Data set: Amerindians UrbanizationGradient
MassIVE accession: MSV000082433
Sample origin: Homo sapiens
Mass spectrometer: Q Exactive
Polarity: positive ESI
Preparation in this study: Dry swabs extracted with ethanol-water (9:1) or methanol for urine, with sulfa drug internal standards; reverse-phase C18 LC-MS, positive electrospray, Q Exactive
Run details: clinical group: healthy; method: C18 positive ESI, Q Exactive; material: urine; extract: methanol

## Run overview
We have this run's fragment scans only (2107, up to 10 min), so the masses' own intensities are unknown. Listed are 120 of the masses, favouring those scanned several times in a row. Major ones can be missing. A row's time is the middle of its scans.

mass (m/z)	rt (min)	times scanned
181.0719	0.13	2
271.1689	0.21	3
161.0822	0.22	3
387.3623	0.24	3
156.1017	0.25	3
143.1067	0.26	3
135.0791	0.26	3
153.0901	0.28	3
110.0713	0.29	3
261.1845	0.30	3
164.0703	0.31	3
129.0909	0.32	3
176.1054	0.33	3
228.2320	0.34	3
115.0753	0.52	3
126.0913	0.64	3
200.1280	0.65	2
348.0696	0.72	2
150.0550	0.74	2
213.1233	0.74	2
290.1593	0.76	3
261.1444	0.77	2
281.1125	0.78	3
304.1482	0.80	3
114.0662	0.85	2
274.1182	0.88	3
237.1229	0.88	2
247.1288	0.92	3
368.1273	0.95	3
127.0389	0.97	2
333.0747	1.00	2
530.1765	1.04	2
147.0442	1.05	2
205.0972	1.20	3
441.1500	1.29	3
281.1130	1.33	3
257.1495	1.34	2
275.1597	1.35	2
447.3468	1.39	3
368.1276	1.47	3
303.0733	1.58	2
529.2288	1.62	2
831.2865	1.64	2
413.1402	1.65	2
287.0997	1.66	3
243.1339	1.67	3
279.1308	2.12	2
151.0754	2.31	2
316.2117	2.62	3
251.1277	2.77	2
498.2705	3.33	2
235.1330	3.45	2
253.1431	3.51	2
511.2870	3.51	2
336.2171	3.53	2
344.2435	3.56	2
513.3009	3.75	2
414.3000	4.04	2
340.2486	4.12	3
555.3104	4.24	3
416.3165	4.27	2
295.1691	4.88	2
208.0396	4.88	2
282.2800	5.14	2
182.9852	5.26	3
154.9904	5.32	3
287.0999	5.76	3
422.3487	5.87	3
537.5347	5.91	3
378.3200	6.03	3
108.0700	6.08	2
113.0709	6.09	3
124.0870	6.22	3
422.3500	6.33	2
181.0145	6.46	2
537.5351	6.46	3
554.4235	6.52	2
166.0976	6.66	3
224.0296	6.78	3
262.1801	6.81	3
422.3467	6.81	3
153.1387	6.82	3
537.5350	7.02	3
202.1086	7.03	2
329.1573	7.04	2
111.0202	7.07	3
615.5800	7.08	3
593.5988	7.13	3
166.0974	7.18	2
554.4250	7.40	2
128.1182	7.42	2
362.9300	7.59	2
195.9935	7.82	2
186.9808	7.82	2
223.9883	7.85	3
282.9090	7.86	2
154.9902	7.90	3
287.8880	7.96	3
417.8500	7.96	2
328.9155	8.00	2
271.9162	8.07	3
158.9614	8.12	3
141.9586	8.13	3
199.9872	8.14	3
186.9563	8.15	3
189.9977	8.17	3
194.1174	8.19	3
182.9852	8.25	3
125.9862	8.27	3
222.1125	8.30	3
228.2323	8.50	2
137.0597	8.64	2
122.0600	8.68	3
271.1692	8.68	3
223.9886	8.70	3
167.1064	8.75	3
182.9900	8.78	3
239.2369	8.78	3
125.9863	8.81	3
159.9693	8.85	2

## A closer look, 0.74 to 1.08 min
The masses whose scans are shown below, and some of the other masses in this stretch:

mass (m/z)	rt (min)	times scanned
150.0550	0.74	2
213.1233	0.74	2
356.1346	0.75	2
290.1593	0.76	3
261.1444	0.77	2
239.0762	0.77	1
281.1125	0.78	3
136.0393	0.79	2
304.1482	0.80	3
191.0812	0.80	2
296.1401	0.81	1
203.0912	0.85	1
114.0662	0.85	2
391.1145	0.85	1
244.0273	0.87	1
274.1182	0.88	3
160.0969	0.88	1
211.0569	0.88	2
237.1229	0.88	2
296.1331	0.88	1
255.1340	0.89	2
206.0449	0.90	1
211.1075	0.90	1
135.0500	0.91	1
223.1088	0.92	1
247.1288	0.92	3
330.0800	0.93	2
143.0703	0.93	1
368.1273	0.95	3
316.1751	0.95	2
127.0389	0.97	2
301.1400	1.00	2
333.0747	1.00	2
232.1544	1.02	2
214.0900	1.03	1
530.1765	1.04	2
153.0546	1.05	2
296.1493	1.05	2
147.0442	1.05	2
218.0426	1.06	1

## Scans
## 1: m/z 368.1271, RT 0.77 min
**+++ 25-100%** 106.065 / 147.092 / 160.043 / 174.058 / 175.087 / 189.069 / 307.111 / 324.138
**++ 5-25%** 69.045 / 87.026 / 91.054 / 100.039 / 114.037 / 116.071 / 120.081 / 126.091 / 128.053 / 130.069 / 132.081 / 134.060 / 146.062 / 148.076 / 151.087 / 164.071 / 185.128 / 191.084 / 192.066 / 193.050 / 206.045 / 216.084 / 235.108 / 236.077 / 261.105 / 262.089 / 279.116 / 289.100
[M+H]+ of C16H21N3O5S; a weak lead is CC1(C)SC(C(NC(=O)C(N)c2ccccc2)C(=O)O)NC1C(=O)O or something close to it. Class: Carboxylic acids and derivatives.
Peak assignments: 69.045: C3H5N2+ | 87.026: C4H7S+ | 91.054: C7H7+ | 100.039: C4H6NO2+ | 106.065: C7H8N+ | 114.037: C5H8NS+ | 116.071: C5H10NO2+ | 120.081: C8H10N+ | 126.091: C7H12NO+ | 128.053: C6H10NS+ | 130.069: C6H12NS+ | 132.081: C9H10N+ | 134.060: C8H8NO+ | 147.092: C9H11N2+ | 148.076: C9H10NO+ | 151.087: C8H11N2O+ | 160.043: C6H10NO2S+ | 164.071: C9H10NO2+ | 174.058: C7H12NO2S+ | 175.087: C10H11N2O+ | 185.128: C9H17N2O2+ | 192.066: C10H10NO3+ | 193.050: C10H9O4+ | 206.045: C10H8NO4+ | 216.084: C13H14NS+ | 235.108: C12H15N2O3+ | 261.105: C14H17N2OS+ | 262.089: C14H16NO2S+ | 279.116: C14H19N2O2S+ (C2H3NO3 lost) | 289.100: C15H17N2O2S+ (CH5NO3 lost) | 307.111: C15H19N2O3S+ (CH3NO2 lost) | 324.138: C15H22N3O3S+ (CO2 lost)

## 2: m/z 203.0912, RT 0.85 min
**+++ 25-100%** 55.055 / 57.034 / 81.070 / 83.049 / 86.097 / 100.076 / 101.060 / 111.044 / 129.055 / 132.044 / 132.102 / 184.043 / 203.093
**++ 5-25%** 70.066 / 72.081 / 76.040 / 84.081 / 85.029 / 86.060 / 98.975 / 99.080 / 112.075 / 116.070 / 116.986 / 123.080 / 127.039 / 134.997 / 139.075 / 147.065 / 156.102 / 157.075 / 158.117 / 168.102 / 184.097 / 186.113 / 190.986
Neutral losses: CH2O2 + H2O to 139.075, C6H10O4 to 57.034. By mass alone: 157.075 C10H9N2+, 86.060 C4H8NO+, 85.029 C4H5O2+, 84.081 C5H10N+, 83.049 C5H7O+, 81.070 C6H9+, 72.081 C4H10N+, 70.066 C4H8N+, 57.034 C3H5O+, 55.055 C4H7+. No formula scored well. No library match.

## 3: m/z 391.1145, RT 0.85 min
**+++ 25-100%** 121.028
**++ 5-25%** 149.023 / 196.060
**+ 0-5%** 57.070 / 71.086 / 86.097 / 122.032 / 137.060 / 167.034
Composition C18H19N2O8+; not identified further.
Peak assignments: 121.028: C7H5O2+ | 149.023: C8H5O3+ | 196.060: C9H10NO4+

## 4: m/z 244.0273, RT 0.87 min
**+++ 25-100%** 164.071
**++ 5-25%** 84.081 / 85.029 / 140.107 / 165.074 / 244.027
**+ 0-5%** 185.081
Neutral losses: SO3 to 164.071. Candidate ion formulas, none certain: C9H10NO5S+, score 0.89. Top candidate: [M+H]+ of C9H9NO5S. Under C9H10NO5S+: assigned product ions: 164.071 C9H10NO2+, 85.029 C4H5O2+. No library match.

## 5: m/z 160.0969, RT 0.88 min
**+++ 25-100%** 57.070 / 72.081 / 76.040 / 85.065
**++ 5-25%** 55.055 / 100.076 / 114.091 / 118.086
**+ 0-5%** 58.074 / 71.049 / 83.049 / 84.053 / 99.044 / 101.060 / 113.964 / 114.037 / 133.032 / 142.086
C7H14NO3+; most likely C7H13NO3 as [M+H]+. No structure assigned. Class: Carboxylic acids and derivatives.
Peak assignments: 55.055: C4H7+ | 57.070: C4H9+ | 72.081: C4H10N+ (C3H4O3 lost) | 76.040: C2H6NO2+ (C5H8O lost) | 83.049: C5H7O+ (C2H7NO2 lost) | 85.065: C5H9O+ (C2H5NO2 lost) | 100.076: C5H10NO+ (C2H4O2 lost) | 114.091: C6H12NO+ (CH2O2 lost) | 118.086: C5H12NO2+ (C2H2O lost)
Candidates for C7H13NO3 [M+H]+, with the chance of each: Gly-C5:0, CCCCC(=O)NCC(=O)O (18%) | Isovalerylglycine, CC(C)CC(=O)NCC(=O)O (8%) | other (74%)

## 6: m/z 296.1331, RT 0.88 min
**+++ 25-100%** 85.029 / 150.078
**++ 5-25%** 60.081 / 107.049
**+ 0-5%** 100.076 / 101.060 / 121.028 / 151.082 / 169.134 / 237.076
C12H18N5O4+; most likely C12H17N5O4 as [M+H]+. No structure assigned. Class: Purine nucleosides.
Peak assignments: 60.081: C3H10N+ | 85.029: C4H5O2+ | 100.076: C5H10NO+ | 107.049: C7H7O+ | 150.078: C6H8N5+
Candidates, with the chance of each: N(6),2'-O-dimethyladenosine, CNc1ncnc2c1ncn2C1OC(CO)C(O)C1OC as [M+H]+ (13%) | CNc1ncnc2c1ncn2C1OC(CO)C(OC)C1O as [M+H]+ (7%) | COC1C(O)C(CO)OC1[n+]1cn(C)c2c(N)ncnc21 as [M]+ (3%) | other (77%)

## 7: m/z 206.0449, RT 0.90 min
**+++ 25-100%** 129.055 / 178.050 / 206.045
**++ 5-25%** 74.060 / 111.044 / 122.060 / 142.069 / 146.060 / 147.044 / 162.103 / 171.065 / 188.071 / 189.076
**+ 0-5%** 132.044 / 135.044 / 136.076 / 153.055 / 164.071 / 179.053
C10H8NO4+; most likely C10H7NO4 as [M+H]+. No structure assigned.

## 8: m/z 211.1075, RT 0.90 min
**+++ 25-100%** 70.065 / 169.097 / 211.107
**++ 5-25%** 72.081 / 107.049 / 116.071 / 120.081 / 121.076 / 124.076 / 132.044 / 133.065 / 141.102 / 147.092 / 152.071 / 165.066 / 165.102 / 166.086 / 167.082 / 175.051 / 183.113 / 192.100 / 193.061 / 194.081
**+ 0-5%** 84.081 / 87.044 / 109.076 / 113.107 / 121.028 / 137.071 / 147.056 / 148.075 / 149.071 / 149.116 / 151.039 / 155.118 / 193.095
Composition C10H15N2O3+; not identified further. Class: Carboxylic acids and derivatives.
Peak assignments: 70.065: C4H8N+ | 72.081: C4H10N+ | 107.049: C7H7O+ | 109.076: C6H9N2+ | 116.071: C5H10NO2+ (C5H5NO lost) | 120.081: C8H10N+ (C2H5NO3 lost) | 121.028: C7H5O2+ (C3H10N2O lost) | 121.076: C7H9N2+ (C3H6O3 lost) | 124.076: C7H10NO+ (C3H5NO2 lost) | 132.044: C8H6NO+ | 133.065: C9H9O+ (CH6N2O2 lost) | 137.071: C7H9N2O+ (C3H6O2 lost) | 141.102: C7H13N2O+ (C3H2O2 lost) | 147.092: C9H11N2+ (CH2O2 + H2O lost) | 152.071: C8H10NO2+ (C2H5NO lost) | 165.066: C8H9N2O2+ (C2H6O lost) | 165.102: C9H13N2O+ (CH2O2 lost) | 166.086: C9H12NO2+ (CH3NO lost) | 167.082: C8H11N2O2+ (C2H4O lost) | 169.097: C8H13N2O2+ (C2H2O lost) | 183.113: C9H15N2O2+ (CO lost) | 194.081: C10H12NO3+ (NH3 lost) | 211.107: C10H15N2O3+ (precursor)

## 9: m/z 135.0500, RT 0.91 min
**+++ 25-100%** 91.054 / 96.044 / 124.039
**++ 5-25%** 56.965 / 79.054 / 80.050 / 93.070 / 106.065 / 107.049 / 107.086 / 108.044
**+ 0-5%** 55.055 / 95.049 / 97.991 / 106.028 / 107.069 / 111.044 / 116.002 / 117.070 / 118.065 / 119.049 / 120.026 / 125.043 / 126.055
No formula scored well. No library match.

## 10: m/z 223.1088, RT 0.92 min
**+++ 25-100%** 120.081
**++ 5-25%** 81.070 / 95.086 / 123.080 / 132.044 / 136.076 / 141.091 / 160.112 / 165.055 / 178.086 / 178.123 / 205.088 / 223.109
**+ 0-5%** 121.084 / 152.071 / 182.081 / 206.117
C11H15N2O3+; most likely C11H14N2O3 as [M+H]+. No structure assigned. A better scan would help confirm this.
Peak assignments: 81.070: C6H9+ | 95.086: C7H11+ | 120.081: C8H10N+ | 123.080: C8H11O+ | 132.044: C8H6NO+ (C3H9NO2 lost) | 136.076: C8H10NO+ (C3H5NO2 lost) | 141.091: C8H13O2+ (C3H2N2O lost) | 165.055: C9H9O3+ (C2H6N2 lost) | 178.086: C10H12NO2+ (CH3NO lost) | 182.081: C9H12NO3+ (C2H3N lost) | 223.109: C11H15N2O3+ (precursor)

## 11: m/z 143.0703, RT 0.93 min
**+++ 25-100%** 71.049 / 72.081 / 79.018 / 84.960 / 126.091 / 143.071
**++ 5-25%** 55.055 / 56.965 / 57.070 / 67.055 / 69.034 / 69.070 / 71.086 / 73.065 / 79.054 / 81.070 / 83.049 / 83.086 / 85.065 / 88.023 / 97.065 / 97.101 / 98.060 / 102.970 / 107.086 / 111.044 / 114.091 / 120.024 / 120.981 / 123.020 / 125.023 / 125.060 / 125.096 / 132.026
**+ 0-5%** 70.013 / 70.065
Best ion formula, uncertain: C7H11O3+.

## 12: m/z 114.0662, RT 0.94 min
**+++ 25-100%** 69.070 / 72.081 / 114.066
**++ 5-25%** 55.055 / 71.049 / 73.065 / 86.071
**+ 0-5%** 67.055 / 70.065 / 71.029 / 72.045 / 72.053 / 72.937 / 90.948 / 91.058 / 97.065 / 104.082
Best ion formula, uncertain: C4H8N3O+. The call may need more than this one scan.

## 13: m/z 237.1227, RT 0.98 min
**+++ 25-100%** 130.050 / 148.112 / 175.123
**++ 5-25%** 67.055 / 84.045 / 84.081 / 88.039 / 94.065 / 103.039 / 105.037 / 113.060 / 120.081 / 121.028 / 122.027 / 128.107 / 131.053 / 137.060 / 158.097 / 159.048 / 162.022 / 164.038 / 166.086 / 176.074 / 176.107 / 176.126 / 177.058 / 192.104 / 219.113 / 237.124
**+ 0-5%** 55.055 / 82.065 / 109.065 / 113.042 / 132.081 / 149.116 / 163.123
Composition C12H17N2O3+; not identified further.
Peak assignments: 55.055: C4H7+ | 67.055: C5H7+ | 82.065: C5H8N+ | 84.045: C4H6NO+ | 84.081: C5H10N+ | 88.039: C3H6NO2+ | 94.065: C6H8N+ | 103.039: C4H7O3+ | 109.065: C7H9O+ | 113.060: C6H9O2+ | 120.081: C8H10N+ | 121.028: C7H5O2+ | 128.107: C7H14NO+ | 130.050: C5H8NO3+ | 137.060: C8H9O2+ | 148.112: C10H14N+ (C2H3NO3 lost) | 158.097: C11H12N+ (CH5NO3 lost) | 163.123: C10H15N2+ (C2H2O3 lost) | 166.086: C9H12NO2+ (C3H5NO lost) | 175.123: C11H15N2+ (CH2O3 lost) | 176.107: C11H14NO+ (CH3NO2 lost) | 219.113: C12H15N2O2+ (H2O lost) | 237.124: C12H17N2O3+ (precursor)
Candidates for C12H18N2O4 [M+H-H2O]+, with the chance of each: pyrraline, NC(CCCCn1c(C=O)ccc1CO)C(=O)O (25%) | other (75%)

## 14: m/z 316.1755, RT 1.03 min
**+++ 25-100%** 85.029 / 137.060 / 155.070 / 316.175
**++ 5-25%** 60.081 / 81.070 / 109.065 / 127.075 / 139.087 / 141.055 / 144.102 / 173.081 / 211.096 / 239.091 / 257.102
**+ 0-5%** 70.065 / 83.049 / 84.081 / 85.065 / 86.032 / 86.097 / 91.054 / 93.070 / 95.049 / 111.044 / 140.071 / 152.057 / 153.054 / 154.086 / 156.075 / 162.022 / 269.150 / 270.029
[M+H]+ of CAR 8:2;O2, C15H25NO6 (rule-based lipid annotation).
Peak assignments: 60.081: C3H10N+ | 81.070: C6H9+ | 85.029: C4H5O2+ | 109.065: C7H9O+ | 127.075: C7H11O2+ | 137.060: C8H9O2+ | 141.055: C7H9O3+ | 144.102: C7H14NO2+ | 154.086: C8H12NO2+ | 155.070: C8H11O3+ | 173.081: C8H13O4+ | 211.096: C11H15O4+ | 239.091: C12H15O5+ | 257.102: C12H17O6+ (C3H9N lost) | 316.175: C15H26NO6+ (precursor)

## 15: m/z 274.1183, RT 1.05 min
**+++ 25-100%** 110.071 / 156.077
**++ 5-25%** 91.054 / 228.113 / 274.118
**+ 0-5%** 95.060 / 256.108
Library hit: O=C(Cc1ccccc1)NC(Cc1cnc[nH]1)C(=O)O; C14H15N3O3; [M+H]+.
Peak assignments: 91.054: C7H7+ benzyl/tropylium | 95.060: C5H7N2+ | 110.071: C5H8N3+ histidine immonium | 156.077: C6H10N3O2+ (*NC(Cc1cnc[nH]1)C(=O)O) | 228.113: C13H14N3O+ (CH2O2 lost) | 256.108: C14H14N3O2+ (H2O lost) | 274.118: C14H16N3O3+ (precursor)

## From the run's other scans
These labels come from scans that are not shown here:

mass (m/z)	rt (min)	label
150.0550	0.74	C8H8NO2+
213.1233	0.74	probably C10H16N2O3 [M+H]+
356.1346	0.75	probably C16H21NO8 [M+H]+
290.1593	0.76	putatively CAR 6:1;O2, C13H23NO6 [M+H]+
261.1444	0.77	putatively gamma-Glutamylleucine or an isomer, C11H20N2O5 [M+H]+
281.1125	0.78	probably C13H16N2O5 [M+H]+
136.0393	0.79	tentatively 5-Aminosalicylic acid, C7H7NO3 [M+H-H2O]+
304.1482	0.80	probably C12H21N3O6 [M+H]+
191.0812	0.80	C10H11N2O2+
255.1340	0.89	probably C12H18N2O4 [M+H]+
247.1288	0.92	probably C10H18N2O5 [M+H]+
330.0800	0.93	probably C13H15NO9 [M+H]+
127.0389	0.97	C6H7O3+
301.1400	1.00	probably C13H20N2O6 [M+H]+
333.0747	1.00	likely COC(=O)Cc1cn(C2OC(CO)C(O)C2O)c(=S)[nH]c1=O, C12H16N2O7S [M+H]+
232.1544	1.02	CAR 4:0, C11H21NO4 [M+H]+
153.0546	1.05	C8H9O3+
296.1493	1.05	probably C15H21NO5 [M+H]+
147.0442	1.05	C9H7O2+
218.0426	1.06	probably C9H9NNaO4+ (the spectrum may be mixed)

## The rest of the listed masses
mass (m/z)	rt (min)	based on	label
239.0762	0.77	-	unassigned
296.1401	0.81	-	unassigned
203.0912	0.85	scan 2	unassigned
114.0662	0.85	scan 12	tentatively C4H8N3O+
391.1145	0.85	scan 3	C18H19N2O8+
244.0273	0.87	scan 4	unassigned
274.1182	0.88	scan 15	putatively O=C(Cc1ccccc1)NC(Cc1cnc[nH]1)C(=O)O, C14H15N3O3 [M+H]+
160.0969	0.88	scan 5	probably C7H13NO3 [M+H]+
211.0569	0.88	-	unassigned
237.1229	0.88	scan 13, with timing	probably [M+H-H2O]+ of the molecule that gives 255.1340 (C12H18N2O4)
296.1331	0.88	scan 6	probably C12H17N5O4 [M+H]+
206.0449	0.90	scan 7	probably C10H7NO4 [M+H]+
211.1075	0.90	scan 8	C10H15N2O3+
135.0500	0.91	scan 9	unassigned
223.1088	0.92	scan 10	probably C11H14N2O3 [M+H]+
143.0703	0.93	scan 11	tentatively C7H11O3+
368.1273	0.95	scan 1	tentatively CC1(C)SC(C(NC(=O)C(N)c2ccccc2)C(=O)O)NC1C(=O)O or an isomer, C16H21N3O5S [M+H]+
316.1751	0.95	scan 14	CAR 8:2;O2, C15H25NO6 [M+H]+
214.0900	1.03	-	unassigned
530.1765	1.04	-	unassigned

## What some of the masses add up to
- At 0.89 min, 2 masses probably come from one molecule, C12H18N2O4: 255.1340 [M+H]+ and 237.1229 [M+H-H2O]+.